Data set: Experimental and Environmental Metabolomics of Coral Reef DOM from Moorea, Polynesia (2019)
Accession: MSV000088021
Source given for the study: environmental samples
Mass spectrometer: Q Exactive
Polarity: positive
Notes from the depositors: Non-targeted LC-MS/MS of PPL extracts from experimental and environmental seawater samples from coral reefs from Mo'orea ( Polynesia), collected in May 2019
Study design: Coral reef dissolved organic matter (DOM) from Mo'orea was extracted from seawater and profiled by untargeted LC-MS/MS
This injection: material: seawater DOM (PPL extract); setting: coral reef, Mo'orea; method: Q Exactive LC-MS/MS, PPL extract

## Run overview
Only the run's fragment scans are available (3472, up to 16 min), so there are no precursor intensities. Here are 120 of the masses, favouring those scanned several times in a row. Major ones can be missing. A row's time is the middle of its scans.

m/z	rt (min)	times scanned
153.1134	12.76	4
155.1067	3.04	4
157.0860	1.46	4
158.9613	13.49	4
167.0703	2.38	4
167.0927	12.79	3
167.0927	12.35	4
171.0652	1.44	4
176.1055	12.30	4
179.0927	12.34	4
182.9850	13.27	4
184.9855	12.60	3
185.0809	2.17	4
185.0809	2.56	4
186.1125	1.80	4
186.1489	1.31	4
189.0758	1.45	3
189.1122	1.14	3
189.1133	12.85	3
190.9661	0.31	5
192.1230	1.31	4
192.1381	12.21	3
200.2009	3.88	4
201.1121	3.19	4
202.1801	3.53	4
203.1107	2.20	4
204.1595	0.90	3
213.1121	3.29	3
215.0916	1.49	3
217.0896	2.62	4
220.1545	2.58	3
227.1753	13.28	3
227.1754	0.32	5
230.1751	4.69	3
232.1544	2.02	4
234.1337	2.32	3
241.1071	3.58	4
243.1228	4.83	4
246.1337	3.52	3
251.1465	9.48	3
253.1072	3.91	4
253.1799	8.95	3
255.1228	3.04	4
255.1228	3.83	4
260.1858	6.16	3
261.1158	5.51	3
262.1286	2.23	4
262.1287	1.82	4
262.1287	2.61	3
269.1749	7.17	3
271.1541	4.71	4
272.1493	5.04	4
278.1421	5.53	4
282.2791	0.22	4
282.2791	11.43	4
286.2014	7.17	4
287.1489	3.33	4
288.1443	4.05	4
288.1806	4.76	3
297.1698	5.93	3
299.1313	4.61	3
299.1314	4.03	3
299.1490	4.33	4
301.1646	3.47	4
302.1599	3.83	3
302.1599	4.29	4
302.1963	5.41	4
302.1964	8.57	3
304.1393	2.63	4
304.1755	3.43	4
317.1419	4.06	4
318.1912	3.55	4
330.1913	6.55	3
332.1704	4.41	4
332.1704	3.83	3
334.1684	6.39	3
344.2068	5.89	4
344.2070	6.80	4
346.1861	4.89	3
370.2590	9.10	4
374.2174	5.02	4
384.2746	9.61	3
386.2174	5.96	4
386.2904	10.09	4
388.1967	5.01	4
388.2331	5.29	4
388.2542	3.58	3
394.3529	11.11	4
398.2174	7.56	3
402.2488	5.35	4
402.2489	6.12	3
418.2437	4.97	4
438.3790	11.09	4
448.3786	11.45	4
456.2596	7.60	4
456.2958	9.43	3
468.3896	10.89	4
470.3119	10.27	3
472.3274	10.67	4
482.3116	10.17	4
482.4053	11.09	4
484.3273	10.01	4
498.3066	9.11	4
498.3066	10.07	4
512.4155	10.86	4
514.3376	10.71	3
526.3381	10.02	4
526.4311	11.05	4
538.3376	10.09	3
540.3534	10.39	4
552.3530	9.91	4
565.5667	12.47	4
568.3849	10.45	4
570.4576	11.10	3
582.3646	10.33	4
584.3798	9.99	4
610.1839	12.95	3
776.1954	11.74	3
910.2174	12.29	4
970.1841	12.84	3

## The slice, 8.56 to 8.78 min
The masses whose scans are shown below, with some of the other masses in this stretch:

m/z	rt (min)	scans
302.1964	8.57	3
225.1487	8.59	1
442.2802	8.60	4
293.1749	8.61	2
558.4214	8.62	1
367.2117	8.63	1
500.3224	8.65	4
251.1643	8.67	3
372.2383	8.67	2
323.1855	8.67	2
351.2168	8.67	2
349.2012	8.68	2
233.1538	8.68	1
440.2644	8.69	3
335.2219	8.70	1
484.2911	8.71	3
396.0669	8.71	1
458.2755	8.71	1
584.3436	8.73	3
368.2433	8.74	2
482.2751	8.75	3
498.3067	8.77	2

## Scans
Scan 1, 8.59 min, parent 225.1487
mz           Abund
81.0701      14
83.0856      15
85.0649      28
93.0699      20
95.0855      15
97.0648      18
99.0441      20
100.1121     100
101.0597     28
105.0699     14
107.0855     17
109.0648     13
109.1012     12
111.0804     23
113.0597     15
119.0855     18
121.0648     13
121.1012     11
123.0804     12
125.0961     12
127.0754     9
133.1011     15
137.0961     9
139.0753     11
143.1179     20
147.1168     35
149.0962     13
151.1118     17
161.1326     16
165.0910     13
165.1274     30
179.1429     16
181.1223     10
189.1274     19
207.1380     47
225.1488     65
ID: C13H21O3+; most likely C13H20O3 as [M+H]+. No structure assigned. Confidence 0.75.

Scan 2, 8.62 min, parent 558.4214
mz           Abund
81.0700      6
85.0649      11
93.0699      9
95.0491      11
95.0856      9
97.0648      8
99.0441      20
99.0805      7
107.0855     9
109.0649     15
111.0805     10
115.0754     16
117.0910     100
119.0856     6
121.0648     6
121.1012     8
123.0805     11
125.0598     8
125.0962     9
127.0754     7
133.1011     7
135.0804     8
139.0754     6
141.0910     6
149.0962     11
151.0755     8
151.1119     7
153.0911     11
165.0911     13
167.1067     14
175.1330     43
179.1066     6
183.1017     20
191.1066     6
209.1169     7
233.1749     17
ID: [M+NH4]+ of C27H56O10, probably PPG (9), CC(O)COC(C)COC(C)COC(C)COC(C)COC(C)COC(C)COC(C)COC(C)CO. Confidence 0.78.
Candidates for C27H56O10 [M+NH4]+, with the chance of each: PPG (9), CC(O)COC(C)COC(C)COC(C)COC(C)COC(C)COC(C)COC(C)COC(C)CO, p=0.78; something else, p=0.22

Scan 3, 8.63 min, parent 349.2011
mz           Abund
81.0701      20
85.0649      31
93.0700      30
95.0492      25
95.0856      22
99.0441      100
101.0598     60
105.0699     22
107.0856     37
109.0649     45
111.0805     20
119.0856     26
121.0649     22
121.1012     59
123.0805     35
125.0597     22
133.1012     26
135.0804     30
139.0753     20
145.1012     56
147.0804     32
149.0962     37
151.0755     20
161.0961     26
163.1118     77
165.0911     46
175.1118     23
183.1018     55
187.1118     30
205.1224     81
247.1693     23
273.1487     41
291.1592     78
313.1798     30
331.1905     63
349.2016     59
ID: Fragments: 291.1592 C17H23O4+, 205.1224 C13H17O2+, 99.0441 C5H7O2+. Composition C20H29O5+; not identified further. Confidence 0.99.

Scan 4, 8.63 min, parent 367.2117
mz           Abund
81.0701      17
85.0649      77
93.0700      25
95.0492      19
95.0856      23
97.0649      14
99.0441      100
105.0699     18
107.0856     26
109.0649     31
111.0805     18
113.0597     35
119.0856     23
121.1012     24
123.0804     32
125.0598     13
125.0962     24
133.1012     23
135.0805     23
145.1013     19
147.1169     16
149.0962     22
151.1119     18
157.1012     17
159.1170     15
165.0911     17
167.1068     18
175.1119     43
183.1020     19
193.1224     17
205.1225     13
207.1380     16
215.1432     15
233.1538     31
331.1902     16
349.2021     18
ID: Composition C20H31O6+; not identified further. Confidence 0.97.

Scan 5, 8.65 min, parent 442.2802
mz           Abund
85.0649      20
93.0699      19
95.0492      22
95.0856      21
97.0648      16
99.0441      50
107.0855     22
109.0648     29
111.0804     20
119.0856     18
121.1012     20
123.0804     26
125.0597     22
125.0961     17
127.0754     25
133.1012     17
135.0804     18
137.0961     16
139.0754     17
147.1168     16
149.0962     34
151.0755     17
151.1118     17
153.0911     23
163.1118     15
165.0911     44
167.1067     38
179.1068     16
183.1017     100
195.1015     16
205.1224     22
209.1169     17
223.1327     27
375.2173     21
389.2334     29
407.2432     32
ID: C23H40NO7+; most likely C23H36O7 as [M+NH4]+. No structure assigned. Confidence 0.95.

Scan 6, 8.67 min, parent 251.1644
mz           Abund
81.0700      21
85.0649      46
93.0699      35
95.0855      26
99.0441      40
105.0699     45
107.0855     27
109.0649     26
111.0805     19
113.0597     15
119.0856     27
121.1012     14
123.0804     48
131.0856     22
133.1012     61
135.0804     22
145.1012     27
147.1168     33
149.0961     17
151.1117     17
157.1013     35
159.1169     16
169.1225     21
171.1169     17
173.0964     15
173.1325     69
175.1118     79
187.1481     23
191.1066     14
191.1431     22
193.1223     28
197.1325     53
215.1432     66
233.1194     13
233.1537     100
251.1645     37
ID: Assigned product ions: 233.1537 C15H21O2+, 175.1118 C12H15O+, 173.1325 C13H17+. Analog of parthenolide (C=C1C(=O)OC2C1CCC(C)=CCCC1(C)OC21); mass difference +2.0157, +H2. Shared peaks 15, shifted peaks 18. Likely C15H22O3, observed as [M+H]+. The formula is firmer than the structure.

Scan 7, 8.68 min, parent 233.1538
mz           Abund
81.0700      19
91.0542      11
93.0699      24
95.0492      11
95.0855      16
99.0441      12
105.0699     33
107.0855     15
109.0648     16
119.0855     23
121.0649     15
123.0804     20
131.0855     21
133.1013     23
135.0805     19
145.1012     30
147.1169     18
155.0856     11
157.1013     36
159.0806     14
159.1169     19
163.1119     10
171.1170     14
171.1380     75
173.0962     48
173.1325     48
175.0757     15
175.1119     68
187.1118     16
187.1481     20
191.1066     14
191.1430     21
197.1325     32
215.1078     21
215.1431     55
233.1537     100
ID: Composition C15H21O2+; not identified further. Confidence 1.00.

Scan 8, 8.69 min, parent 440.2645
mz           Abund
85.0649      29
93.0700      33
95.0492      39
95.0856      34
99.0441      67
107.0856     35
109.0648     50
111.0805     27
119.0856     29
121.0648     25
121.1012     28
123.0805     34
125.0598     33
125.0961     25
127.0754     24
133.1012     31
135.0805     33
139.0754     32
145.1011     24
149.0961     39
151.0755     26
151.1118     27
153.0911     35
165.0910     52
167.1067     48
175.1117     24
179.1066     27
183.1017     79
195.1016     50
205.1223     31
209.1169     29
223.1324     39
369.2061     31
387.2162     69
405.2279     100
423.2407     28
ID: C23H38NO7+; most likely C23H34O7 as [M+NH4]+. No structure assigned. Confidence 0.99.

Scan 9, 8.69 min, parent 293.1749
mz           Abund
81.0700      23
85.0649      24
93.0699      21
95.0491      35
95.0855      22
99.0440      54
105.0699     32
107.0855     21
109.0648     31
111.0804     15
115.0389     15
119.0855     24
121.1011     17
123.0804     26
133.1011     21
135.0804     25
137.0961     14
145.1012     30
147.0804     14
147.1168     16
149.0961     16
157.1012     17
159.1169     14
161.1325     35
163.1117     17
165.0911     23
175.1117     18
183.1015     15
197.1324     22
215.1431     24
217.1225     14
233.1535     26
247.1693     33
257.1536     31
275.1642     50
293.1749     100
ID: Assigned ions: 275.1642 C17H23O3+, 161.1325 C12H17+, 99.0440 C5H7O2+, 95.0491 C6H7O+. Composition C17H25O4+; not identified further. Confidence 0.99.

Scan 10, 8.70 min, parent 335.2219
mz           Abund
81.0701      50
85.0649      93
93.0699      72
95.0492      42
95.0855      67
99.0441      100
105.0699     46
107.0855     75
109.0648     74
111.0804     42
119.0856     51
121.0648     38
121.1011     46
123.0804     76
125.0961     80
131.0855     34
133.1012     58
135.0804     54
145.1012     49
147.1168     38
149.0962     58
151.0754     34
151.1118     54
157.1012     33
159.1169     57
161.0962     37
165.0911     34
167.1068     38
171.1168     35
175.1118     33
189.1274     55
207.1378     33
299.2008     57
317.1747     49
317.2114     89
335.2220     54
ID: Assigned product ions: 317.2114 C20H29O3+, 99.0441 C5H7O2+, 85.0649 C5H9O+. Composition C20H31O4+; not identified further. Confidence 1.00.

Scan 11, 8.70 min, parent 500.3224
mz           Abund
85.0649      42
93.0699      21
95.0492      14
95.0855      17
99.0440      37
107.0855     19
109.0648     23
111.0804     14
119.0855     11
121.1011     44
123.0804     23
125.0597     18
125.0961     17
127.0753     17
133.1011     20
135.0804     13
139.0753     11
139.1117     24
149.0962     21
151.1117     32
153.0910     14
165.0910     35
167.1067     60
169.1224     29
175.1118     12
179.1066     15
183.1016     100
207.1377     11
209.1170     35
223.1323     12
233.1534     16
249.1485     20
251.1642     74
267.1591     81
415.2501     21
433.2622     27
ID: Fragment formulas: 267.1591 C15H23O4+, 251.1642 C15H23O3+, 209.1170 C12H17O3+, 151.1117 C10H15O+, 99.0440 C5H7O2+, 85.0649 C5H9O+. C26H46NO8+; most likely C26H42O8 as [M+NH4]+. No structure assigned. Confidence 0.91.

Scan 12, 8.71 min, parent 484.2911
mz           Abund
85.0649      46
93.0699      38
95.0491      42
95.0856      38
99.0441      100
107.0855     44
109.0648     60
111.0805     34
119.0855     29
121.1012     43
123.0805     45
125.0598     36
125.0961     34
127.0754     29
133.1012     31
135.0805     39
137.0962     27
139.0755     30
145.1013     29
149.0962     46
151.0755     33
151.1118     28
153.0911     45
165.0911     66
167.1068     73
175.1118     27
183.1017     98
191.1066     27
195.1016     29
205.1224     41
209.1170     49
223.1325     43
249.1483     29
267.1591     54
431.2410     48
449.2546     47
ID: C25H42NO8+; most likely C25H38O8 as [M+NH4]+. No structure assigned. Confidence 0.97.

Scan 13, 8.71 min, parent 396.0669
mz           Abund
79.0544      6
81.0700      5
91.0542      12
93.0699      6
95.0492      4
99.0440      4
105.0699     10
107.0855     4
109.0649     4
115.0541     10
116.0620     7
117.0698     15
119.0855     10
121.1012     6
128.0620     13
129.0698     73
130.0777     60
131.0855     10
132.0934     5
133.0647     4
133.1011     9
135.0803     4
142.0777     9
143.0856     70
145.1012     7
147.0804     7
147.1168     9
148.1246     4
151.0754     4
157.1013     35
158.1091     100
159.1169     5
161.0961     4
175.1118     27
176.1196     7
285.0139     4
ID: Tentative formulas, best first: C11H20NNaO11P+, score 0.16; C18H19ClNO5S+, score 0.10. Low-mass fragments fit 157.1013 C12H13+, 143.0856 C11H11+, 129.0698 C10H9+, 117.0698 C9H9+, 91.0542 C7H7+.

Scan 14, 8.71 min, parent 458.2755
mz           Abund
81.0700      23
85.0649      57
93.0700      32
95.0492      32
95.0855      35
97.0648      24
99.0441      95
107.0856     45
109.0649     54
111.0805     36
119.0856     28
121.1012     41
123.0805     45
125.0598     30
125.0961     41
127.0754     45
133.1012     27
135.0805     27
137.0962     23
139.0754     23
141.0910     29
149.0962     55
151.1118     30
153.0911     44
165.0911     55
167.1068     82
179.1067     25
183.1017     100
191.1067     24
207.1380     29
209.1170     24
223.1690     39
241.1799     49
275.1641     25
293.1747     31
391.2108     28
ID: C23H40NO8+; most likely C23H36O8 as [M+NH4]+. No structure assigned. Confidence 0.92.

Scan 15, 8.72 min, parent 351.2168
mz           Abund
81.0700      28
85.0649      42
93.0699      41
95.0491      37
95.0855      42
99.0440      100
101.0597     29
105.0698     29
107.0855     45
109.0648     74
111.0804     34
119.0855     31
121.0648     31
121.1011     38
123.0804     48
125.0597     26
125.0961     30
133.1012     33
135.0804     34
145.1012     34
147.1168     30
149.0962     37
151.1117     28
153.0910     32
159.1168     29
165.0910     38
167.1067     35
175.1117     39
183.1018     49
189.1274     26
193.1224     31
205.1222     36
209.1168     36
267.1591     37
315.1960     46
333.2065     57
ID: Composition C20H31O5+; not identified further. Confidence 1.00.

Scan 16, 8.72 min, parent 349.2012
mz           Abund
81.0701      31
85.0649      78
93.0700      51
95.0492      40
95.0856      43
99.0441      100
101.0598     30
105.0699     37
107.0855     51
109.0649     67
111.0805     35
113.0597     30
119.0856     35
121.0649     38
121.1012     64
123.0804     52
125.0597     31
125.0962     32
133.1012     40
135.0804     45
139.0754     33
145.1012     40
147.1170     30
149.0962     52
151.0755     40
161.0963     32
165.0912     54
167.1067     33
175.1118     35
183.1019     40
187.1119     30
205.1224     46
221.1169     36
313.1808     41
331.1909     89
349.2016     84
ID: Composition C20H29O5+; not identified further. Confidence 0.99.

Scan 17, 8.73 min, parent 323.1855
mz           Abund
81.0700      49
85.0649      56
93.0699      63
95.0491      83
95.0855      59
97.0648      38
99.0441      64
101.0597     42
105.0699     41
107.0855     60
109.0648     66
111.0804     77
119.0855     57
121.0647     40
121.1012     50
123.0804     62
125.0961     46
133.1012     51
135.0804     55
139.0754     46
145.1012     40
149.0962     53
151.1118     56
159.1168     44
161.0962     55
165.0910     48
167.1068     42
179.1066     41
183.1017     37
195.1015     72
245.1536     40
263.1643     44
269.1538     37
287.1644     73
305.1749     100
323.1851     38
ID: Peaks explained: 305.1749 C18H25O4+, 111.0804 C7H11O+, 95.0491 C6H7O+. Composition C18H27O5+; not identified further. Confidence 0.98.

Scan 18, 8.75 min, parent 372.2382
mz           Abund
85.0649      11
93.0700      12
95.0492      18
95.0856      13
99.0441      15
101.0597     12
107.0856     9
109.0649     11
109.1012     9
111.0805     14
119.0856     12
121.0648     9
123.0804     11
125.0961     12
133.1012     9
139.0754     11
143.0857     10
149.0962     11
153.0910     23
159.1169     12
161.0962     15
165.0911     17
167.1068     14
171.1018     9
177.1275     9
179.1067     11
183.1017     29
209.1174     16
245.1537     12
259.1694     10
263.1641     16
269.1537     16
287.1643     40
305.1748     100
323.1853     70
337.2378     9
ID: C19H34NO6+; most likely C19H30O6 as [M+NH4]+. No structure assigned. Confidence 1.00.

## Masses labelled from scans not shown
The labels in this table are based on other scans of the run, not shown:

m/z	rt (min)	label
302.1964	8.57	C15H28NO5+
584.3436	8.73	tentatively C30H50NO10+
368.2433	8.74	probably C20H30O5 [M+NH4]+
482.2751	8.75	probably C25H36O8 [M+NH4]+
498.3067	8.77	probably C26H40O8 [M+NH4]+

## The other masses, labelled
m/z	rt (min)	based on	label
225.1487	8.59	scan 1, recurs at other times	probably C13H20O3 [M+H]+ (perhaps background, or a peak's tail)
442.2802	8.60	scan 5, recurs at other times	probably C23H36O7 [M+NH4]+ (perhaps background, or a peak's tail)
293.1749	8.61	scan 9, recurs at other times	C17H25O4+ (perhaps background, or a peak's tail)
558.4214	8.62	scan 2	likely PPG (9), C27H56O10 [M+NH4]+, usually a lab contaminant
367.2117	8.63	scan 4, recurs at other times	C20H31O6+ (perhaps background, or a peak's tail)
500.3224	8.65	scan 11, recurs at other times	probably C26H42O8 [M+NH4]+ (perhaps background, or a peak's tail)
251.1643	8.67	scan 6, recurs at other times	probably C15H22O3 [M+H]+ (perhaps background, or a peak's tail)
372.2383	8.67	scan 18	probably C19H30O6 [M+NH4]+
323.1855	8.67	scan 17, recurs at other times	C18H27O5+ (perhaps background, or a peak's tail)
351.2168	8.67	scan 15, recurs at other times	C20H31O5+ (perhaps background, or a peak's tail)
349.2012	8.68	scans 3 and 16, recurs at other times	C20H29O5+ (perhaps background, or a peak's tail)
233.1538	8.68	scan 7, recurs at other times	C15H21O2+ (perhaps background, or a peak's tail)
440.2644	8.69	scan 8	probably C23H34O7 [M+NH4]+
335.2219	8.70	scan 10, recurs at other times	C20H31O4+ (perhaps background, or a peak's tail)
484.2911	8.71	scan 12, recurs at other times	probably C25H38O8 [M+NH4]+ (perhaps background, or a peak's tail)
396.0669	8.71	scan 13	unassigned
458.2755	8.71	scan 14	probably C23H36O8 [M+NH4]+